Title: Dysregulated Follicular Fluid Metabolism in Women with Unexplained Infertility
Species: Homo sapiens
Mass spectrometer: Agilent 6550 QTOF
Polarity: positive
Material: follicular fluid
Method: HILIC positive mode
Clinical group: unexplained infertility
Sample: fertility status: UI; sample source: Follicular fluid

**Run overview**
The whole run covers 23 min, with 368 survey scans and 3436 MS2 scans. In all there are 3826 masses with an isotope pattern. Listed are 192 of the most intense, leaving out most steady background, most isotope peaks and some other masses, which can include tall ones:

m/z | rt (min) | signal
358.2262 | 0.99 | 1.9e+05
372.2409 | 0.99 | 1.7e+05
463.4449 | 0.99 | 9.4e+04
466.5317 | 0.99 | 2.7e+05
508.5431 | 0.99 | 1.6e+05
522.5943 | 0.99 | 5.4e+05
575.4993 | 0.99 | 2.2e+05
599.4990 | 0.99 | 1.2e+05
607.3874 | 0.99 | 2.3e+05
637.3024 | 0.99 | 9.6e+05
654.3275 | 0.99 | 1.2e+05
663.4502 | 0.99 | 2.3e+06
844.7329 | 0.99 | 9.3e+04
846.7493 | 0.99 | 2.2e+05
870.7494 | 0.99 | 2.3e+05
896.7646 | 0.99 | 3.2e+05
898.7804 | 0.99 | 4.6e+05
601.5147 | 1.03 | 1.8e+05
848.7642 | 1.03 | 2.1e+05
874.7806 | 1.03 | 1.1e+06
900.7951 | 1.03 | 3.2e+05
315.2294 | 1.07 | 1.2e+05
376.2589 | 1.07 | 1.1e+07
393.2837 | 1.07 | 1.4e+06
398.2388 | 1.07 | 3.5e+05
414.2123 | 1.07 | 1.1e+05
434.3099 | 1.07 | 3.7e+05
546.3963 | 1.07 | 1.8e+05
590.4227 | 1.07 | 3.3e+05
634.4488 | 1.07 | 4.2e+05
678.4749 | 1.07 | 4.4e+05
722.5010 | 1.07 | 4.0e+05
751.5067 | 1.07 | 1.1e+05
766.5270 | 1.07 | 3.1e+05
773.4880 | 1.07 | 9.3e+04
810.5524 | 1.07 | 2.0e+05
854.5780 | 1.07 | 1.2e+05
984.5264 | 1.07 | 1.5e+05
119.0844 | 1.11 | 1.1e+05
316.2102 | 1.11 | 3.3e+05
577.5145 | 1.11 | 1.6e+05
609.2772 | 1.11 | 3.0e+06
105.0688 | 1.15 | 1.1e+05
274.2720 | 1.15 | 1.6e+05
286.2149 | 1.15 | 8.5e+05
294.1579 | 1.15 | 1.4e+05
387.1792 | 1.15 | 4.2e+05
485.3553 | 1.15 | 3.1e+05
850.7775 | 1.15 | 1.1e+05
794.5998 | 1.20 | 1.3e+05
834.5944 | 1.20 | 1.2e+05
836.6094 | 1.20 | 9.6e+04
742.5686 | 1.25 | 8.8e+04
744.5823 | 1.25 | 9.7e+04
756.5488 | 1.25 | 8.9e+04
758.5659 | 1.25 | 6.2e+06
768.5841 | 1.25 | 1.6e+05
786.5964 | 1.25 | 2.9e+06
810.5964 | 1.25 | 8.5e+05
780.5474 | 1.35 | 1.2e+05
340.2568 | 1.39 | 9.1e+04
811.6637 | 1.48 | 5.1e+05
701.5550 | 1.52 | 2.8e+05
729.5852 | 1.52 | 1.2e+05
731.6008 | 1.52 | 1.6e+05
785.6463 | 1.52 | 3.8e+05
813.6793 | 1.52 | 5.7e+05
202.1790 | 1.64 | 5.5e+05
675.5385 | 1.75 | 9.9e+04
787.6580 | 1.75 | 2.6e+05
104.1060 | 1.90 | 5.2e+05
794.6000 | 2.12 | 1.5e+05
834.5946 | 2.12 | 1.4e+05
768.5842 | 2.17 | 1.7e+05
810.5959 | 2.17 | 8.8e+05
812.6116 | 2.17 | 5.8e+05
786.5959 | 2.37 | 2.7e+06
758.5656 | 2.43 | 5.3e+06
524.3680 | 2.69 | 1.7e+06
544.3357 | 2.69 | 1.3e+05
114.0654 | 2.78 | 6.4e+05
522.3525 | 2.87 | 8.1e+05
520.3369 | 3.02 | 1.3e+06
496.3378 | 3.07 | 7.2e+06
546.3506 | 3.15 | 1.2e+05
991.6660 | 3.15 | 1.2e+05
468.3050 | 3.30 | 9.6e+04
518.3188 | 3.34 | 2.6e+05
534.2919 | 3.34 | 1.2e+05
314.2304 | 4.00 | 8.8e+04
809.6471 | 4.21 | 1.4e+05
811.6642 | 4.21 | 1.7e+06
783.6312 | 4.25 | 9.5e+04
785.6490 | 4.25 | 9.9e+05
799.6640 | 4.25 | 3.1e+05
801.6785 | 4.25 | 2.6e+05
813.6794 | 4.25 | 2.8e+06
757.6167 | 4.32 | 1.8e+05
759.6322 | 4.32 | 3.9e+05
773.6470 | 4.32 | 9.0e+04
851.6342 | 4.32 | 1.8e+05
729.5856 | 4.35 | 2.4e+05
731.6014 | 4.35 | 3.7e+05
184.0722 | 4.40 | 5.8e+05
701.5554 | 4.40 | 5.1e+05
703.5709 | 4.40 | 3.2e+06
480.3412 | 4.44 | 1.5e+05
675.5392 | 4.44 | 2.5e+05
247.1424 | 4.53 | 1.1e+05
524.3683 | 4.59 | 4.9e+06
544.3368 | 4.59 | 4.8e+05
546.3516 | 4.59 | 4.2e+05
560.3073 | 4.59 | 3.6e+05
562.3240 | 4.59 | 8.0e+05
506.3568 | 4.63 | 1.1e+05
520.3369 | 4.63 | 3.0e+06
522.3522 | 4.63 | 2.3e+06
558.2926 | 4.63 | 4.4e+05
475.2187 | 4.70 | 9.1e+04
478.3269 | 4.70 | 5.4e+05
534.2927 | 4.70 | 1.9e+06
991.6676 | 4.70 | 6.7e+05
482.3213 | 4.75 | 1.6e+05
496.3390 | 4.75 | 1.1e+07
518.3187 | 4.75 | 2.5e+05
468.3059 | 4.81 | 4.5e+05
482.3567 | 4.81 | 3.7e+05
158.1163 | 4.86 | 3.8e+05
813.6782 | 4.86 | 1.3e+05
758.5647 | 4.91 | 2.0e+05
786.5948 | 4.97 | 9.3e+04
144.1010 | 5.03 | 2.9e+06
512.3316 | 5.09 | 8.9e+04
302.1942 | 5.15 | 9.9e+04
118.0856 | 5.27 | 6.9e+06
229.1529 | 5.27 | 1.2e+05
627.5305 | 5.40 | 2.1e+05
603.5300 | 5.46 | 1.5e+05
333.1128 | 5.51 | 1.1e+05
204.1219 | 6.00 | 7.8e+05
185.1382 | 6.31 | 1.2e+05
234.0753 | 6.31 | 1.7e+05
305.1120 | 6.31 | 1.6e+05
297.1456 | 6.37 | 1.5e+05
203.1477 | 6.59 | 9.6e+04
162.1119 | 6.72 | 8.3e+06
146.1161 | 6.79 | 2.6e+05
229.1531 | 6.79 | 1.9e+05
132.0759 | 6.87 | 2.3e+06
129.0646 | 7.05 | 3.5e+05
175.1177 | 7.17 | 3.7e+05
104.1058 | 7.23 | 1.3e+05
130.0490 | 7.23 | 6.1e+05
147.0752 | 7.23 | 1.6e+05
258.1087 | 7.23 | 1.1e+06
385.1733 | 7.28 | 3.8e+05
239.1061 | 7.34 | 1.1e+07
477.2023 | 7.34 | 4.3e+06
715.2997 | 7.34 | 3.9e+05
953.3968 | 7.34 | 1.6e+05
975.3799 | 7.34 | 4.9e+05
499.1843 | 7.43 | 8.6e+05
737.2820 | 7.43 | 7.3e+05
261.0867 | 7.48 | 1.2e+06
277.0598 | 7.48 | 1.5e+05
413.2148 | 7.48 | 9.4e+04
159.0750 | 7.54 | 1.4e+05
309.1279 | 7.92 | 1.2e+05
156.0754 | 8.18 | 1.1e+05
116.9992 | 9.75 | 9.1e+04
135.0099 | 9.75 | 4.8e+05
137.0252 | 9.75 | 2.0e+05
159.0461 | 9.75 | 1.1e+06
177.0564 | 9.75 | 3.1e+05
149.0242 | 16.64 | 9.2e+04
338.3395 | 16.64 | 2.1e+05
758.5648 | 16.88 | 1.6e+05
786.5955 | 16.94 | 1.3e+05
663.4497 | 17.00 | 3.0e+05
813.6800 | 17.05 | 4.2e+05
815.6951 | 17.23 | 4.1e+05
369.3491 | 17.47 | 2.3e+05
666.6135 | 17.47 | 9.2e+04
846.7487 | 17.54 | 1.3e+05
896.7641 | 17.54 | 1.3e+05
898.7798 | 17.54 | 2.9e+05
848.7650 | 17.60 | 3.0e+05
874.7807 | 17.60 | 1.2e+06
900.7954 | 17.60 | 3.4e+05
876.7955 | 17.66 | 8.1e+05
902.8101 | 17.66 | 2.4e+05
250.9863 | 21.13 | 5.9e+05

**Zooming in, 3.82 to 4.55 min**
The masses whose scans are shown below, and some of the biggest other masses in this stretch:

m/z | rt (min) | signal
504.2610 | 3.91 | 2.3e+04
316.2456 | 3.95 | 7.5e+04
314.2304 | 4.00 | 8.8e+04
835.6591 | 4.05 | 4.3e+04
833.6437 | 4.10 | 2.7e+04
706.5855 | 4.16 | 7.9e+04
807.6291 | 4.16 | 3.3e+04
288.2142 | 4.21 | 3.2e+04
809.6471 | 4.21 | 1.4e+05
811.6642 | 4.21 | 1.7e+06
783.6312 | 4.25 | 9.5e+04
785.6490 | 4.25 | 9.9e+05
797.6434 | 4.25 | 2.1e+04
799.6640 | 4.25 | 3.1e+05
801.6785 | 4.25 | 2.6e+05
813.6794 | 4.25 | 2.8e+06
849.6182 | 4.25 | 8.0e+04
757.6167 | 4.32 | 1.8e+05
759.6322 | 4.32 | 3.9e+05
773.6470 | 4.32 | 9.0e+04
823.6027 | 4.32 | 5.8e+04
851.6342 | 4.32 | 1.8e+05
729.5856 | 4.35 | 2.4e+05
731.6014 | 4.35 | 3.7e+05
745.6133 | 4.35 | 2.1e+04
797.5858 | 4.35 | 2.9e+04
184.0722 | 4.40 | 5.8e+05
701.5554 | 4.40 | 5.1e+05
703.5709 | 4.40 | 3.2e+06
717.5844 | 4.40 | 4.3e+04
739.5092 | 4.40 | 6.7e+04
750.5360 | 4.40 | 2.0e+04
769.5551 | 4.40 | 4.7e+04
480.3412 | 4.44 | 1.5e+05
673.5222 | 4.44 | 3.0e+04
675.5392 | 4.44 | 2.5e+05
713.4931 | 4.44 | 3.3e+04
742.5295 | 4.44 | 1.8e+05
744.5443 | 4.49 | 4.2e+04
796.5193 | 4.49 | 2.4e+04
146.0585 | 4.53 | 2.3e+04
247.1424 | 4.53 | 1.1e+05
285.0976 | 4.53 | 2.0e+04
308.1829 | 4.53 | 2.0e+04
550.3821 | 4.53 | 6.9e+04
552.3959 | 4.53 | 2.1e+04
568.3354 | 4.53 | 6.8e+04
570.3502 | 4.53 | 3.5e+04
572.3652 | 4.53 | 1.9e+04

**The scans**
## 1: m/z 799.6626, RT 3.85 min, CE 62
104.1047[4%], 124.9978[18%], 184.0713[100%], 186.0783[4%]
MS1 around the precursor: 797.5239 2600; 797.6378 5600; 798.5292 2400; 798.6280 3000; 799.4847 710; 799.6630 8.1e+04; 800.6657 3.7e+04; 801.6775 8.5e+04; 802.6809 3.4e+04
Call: [M+H]+ of SM 41:2;O2, C46H91N2O6P (rule-based lipid annotation).

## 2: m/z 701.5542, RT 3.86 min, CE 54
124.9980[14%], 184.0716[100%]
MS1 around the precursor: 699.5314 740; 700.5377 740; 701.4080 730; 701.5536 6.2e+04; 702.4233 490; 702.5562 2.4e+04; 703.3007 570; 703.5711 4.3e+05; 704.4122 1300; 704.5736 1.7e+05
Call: Assigned ions: 184.0716 C5H15NO4P+, 124.9980 C2H6O4P+. Fragments are those of a sphingomyelin. Mass fits SM 34:2;O2, C39H77N2O6P, as [M+H]+. Only the total of carbons and double bonds is known.

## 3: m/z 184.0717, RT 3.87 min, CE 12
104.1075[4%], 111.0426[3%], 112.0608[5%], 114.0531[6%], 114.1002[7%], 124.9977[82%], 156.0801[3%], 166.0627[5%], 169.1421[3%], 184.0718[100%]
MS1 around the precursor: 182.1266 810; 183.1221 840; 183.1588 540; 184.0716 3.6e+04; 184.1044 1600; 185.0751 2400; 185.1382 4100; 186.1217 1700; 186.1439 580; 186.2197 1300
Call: Appears at about the same time as scan 2, which has this ion among its fragments, so it may be a piece broken off in the ion source. Without that clue: Ion formula C5H15NO4P+; adduct and structure open. Possibly formed in the source. (p = 0.98)

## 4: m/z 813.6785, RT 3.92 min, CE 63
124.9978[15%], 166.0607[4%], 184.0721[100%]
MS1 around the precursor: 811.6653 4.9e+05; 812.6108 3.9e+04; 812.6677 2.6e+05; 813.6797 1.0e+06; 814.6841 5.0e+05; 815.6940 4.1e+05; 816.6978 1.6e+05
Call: [M+H]+ of SM 42:2;O2, C47H93N2O6P (rule-based lipid annotation).

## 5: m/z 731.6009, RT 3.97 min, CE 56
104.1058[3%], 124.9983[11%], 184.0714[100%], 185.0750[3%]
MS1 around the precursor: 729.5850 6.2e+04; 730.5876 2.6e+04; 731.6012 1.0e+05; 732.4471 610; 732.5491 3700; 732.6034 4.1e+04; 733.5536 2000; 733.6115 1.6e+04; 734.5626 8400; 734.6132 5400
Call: Fragment formulas: 184.0714 C5H15NO4P+, 124.9983 C2H6O4P+. SM 36:1;O2, C41H83N2O6P, [M+H]+; sphingomyelin by its class-specific fragments.

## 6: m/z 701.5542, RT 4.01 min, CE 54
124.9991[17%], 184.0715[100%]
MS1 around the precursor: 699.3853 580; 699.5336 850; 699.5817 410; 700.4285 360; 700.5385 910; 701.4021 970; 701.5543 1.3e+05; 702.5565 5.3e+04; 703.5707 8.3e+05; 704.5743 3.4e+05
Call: Assigned ions: 184.0715 C5H15NO4P+, 124.9991 C2H6O4P+. [M+H]+ of SM 34:2;O2, C39H77N2O6P. (p = 0.99)

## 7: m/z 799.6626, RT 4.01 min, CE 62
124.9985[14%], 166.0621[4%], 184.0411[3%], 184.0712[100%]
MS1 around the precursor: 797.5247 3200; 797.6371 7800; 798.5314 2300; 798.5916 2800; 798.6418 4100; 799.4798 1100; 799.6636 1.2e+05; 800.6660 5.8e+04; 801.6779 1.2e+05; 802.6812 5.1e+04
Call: Assigned product ions: 184.0712 C5H15NO4P+, 166.0621 C5H13NO3P+, 124.9985 C2H6O4P+. sphingomyelin; SM 41:2;O2; C46H91N2O6P; [M+H]+. Only the total of carbons and double bonds is known.

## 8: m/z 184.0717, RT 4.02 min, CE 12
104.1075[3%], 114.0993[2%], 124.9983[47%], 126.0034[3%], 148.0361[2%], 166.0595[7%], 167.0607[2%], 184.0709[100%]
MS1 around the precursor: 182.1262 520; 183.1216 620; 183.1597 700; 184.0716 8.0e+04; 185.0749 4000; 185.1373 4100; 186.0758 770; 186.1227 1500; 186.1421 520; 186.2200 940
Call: Comes out with scan 2, which has this ion among its fragments, so it may be a piece broken off in the ion source. Going by this scan only: Ion formula C5H15NO4P+; adduct and structure open. Possibly formed in the source. (p = 0.98)

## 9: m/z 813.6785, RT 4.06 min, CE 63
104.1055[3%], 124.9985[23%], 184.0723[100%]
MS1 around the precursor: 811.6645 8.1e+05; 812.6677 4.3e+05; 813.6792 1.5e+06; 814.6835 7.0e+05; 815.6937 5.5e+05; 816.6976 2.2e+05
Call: Assigned product ions: 184.0723 C5H15NO4P+, 124.9985 C2H6O4P+. Level 3: SM 42:2;O2 | C47H93N2O6P | [M+H]+.

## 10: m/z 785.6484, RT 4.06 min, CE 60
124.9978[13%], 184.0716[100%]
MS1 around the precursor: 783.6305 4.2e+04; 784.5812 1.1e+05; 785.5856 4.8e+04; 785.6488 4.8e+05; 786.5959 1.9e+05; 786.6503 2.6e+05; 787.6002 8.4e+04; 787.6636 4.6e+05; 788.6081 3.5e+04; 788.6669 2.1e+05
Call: Fragments are those of a sphingomyelin. Mass fits SM 40:2;O2, C45H89N2O6P, as [M+H]+.

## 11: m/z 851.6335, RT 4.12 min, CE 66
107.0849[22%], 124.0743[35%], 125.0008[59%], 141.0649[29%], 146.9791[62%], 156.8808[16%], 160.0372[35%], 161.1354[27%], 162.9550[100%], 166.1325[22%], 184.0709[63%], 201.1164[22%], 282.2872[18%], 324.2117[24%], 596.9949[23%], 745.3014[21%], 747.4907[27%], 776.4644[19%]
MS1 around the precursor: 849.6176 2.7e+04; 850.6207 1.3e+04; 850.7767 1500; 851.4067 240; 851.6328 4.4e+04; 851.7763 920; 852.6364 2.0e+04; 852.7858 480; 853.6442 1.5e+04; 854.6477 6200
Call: Appears at about the same time as scan 4, and together they fit one molecule, C47H93N2O6P, as [M+H]+ there and [M+K]+ here. [M+K]+ of SM 42:2;O2, C47H93N2O6P. This ion alone may not settle the call. (p = 0.93)

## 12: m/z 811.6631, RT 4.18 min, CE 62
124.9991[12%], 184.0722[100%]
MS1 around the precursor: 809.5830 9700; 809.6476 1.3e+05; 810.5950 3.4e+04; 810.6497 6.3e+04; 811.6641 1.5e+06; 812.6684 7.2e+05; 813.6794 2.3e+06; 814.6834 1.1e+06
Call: Assigned ions: 184.0722 C5H15NO4P+, 124.9991 C2H6O4P+. sphingomyelin; SM 42:3;O2; C47H91N2O6P; [M+H]+.

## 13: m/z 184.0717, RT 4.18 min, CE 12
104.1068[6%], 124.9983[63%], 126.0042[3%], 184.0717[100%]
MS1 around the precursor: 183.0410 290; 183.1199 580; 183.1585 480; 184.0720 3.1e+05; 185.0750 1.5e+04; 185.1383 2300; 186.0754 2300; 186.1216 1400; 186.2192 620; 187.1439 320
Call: This mass peaks at the same time as that of scan 2, which has this ion among its fragments, so it may be a piece broken off in the ion source. Going by this scan only: Fragments: 124.9983 C2H6O4P+, 104.1068 C5H14NO+. Ion formula C5H15NO4P+; adduct and structure open. Possibly formed in the source. (p = 1.00)

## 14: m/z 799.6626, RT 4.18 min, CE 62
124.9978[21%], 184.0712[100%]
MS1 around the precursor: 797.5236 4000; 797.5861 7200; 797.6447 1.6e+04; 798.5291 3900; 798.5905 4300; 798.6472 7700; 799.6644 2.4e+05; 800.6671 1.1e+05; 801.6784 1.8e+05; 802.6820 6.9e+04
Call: Fragments are those of a sphingomyelin. Mass fits SM 41:2;O2, C46H91N2O6P, as [M+H]+.

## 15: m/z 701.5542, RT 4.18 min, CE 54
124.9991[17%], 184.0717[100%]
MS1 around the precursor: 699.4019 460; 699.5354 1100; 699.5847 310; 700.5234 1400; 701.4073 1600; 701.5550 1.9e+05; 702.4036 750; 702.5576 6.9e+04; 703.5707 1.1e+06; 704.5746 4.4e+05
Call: Fragments: 184.0717 C5H15NO4P+, 124.9991 C2H6O4P+. Fragments are those of a sphingomyelin. Mass fits SM 34:2;O2, C39H77N2O6P, as [M+H]+. Sum composition; the individual chains are not resolved.

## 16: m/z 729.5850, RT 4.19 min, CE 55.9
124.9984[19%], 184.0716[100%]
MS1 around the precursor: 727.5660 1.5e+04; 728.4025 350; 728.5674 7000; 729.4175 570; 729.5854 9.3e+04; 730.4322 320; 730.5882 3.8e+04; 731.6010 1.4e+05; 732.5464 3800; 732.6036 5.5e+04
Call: Fragments: 184.0716 C5H15NO4P+, 124.9984 C2H6O4P+. SM 36:2;O2, C41H81N2O6P, [M+H]+; sphingomyelin by its class-specific fragments.

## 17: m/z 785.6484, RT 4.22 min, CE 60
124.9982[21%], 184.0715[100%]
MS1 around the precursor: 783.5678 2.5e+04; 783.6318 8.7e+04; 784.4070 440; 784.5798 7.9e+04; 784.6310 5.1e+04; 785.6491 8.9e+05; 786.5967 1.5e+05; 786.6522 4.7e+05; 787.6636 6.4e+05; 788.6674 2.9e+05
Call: Fragment formulas: 184.0715 C5H15NO4P+, 124.9982 C2H6O4P+. Lipid: SM 40:2;O2 (C45H89N2O6P, [M+H]+).

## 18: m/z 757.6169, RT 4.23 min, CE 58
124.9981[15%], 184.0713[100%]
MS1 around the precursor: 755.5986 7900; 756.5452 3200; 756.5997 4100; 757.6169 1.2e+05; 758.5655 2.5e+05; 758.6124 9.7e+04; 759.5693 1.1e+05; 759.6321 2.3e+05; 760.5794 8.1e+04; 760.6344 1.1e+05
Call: Assigned ions: 184.0713 C5H15NO4P+, 124.9981 C2H6O4P+. Level 3: SM 38:2;O2 | C43H85N2O6P | [M+H]+.

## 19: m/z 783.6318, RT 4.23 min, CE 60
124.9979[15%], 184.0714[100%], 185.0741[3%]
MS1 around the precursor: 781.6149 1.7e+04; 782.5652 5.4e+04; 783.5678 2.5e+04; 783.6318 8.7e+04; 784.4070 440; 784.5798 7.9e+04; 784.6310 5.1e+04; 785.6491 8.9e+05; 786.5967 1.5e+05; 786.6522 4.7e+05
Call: SM 40:3;O2, C45H87N2O6P, [M+H]+; sphingomyelin by its class-specific fragments.

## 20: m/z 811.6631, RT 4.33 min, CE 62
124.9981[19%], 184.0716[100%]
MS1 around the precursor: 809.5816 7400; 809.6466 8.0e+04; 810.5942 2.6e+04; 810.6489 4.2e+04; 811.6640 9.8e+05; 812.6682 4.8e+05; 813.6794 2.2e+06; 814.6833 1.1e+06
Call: Likely formula C47H91N2O6P ([M+H]+, ion C47H92N2O6P+). (p = 0.95) Likely class: Sphingolipids.

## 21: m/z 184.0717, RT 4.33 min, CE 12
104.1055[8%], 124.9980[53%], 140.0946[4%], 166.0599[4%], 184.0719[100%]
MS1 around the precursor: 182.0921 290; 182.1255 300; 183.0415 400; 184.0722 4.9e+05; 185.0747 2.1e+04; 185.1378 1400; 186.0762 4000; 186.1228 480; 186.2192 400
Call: This mass peaks at the same time as that of scan 2, whose fragments include this mass, so it may be a piece formed before the scan. From this scan alone: Assigned product ions: 124.9980 C2H6O4P+, 104.1055 C5H14NO+. Ion formula C5H15NO4P+; adduct and structure open. Possibly formed in the source. (p = 1.00)

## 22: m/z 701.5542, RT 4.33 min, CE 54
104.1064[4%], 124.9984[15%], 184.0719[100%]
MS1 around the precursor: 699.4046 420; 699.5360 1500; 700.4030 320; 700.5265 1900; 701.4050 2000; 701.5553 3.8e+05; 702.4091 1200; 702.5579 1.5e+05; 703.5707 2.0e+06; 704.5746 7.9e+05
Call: Peaks explained: 184.0719 C5H15NO4P+, 124.9984 C2H6O4P+. [M+H]+ of SM 34:2;O2, C39H77N2O6P. (p = 0.99)

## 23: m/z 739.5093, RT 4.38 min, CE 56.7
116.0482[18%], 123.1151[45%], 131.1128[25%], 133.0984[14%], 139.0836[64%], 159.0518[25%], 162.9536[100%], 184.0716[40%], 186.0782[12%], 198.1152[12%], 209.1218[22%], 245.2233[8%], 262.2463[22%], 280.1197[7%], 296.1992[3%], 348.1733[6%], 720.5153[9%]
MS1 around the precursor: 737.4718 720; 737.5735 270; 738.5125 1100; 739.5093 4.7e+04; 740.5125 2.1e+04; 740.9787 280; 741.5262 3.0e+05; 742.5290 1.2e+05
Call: This mass peaks at the same time as that of scan 2, and together they fit one molecule, C39H77N2O6P, as [M+H]+ there and [M+K]+ here. [M+K]+ of SM 34:2;O2, C39H77N2O6P. This ion alone may not settle the call. (p = 0.93)

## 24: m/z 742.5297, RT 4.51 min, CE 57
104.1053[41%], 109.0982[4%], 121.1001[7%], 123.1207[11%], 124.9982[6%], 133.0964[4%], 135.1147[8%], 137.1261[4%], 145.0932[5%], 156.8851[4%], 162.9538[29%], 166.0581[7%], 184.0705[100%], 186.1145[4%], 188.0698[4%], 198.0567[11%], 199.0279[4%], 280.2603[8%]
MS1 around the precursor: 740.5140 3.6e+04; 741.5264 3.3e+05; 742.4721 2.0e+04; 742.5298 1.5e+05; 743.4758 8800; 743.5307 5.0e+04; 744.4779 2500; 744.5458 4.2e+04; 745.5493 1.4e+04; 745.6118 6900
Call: Assigned product ions: 280.2603 C18H34NO+, 135.1147 C10H15+, 124.9982 C2H6O4P+, 121.1001 C9H13+, 104.1053 C5H14NO+. Formula only (level 4): ion C41H77NO8P+; adduct uncertain.

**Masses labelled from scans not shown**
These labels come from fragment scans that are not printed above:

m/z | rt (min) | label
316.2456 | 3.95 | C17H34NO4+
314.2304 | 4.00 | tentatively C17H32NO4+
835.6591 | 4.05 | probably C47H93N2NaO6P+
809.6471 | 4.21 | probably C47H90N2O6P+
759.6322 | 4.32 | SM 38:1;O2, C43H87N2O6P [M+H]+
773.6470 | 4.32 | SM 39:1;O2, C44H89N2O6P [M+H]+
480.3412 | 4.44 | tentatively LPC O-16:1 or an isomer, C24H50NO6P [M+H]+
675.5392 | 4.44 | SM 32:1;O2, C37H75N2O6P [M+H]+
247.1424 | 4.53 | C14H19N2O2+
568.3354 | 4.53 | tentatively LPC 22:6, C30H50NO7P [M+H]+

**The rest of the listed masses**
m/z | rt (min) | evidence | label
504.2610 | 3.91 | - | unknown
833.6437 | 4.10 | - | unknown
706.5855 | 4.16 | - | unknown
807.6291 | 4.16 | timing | probably [M+Na]+ of the molecule that gives 785.6490 (SM 40:2;O2)
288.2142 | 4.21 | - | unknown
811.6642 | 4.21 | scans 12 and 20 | SM 42:3;O2, C47H91N2O6P [M+H]+
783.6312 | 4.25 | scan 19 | SM 40:3;O2, C45H87N2O6P [M+H]+
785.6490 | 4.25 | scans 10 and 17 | SM 40:2;O2, C45H89N2O6P [M+H]+
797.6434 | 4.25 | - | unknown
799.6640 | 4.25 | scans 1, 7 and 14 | SM 41:2;O2, C46H91N2O6P [M+H]+
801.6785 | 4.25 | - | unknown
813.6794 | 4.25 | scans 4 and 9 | SM 42:2;O2, C47H93N2O6P [M+H]+
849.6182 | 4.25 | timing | probably [M+K]+ of the molecule that gives 811.6642 (SM 42:3;O2)
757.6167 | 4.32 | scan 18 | SM 38:2;O2, C43H85N2O6P [M+H]+
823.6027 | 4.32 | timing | probably [M+K]+ of the molecule that gives 785.6490 (SM 40:2;O2)
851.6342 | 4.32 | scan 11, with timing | probably [M+K]+ of the molecule that gives 813.6794 (SM 42:2;O2)
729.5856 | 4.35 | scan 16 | SM 36:2;O2, C41H81N2O6P [M+H]+
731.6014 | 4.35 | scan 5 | SM 36:1;O2, C41H83N2O6P [M+H]+
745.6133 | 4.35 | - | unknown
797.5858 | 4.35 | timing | probably [M+K]+ of the molecule that gives 759.6322 (SM 38:1;O2)
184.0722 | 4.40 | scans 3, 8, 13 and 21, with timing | C5H15NO4P+, probably an in-source fragment of the molecule that gives 701.5554 (SM 34:2;O2)
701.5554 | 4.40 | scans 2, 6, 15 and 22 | SM 34:2;O2, C39H77N2O6P [M+H]+
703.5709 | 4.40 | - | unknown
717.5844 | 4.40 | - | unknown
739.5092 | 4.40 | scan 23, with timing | probably [M+K]+ of the molecule that gives 701.5554 (SM 34:2;O2)
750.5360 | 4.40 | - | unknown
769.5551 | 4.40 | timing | probably [M+K]+ of the molecule that gives 731.6014 (SM 36:1;O2)
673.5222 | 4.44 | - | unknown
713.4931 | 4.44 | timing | probably [M+K]+ of the molecule that gives 675.5392 (SM 32:1;O2)
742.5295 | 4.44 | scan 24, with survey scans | probably an isotope peak of 741.5265, and not the ion that its scan alone suggests
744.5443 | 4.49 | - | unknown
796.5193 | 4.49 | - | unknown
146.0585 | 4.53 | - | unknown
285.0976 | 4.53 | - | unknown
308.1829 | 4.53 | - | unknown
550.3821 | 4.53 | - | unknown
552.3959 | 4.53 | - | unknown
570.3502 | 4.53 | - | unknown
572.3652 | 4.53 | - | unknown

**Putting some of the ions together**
- At 4.21 min, 2 masses probably come from one molecule, SM 42:3;O2 (C47H91N2O6P): 811.6642 [M+H]+ and 849.6182 [M+K]+.
- At 4.25 min, 2 masses probably come from one molecule, SM 42:2;O2 (C47H93N2O6P): 813.6794 [M+H]+ and 851.6342 [M+K]+.
- At 4.25 min, 3 masses probably come from one molecule, SM 40:2;O2 (C45H89N2O6P): 785.6490 [M+H]+, 807.6291 [M+Na]+ and 823.6027 [M+K]+.
- At 4.32 min, 2 masses probably come from one molecule, SM 38:1;O2 (C43H87N2O6P): 759.6322 [M+H]+ and 797.5858 [M+K]+.
- At 4.35 min, 2 masses probably come from one molecule, SM 36:1;O2 (C41H83N2O6P): 731.6014 [M+H]+ and 769.5551 [M+K]+.
- At 4.40 min, 3 masses probably come from one molecule, SM 34:2;O2 (C39H77N2O6P): 701.5554 [M+H]+, 739.5092 [M+K]+ and 184.0722 fragment.
- At 4.44 min, 2 masses probably come from one molecule, SM 32:1;O2 (C37H75N2O6P): 675.5392 [M+H]+ and 713.4931 [M+K]+.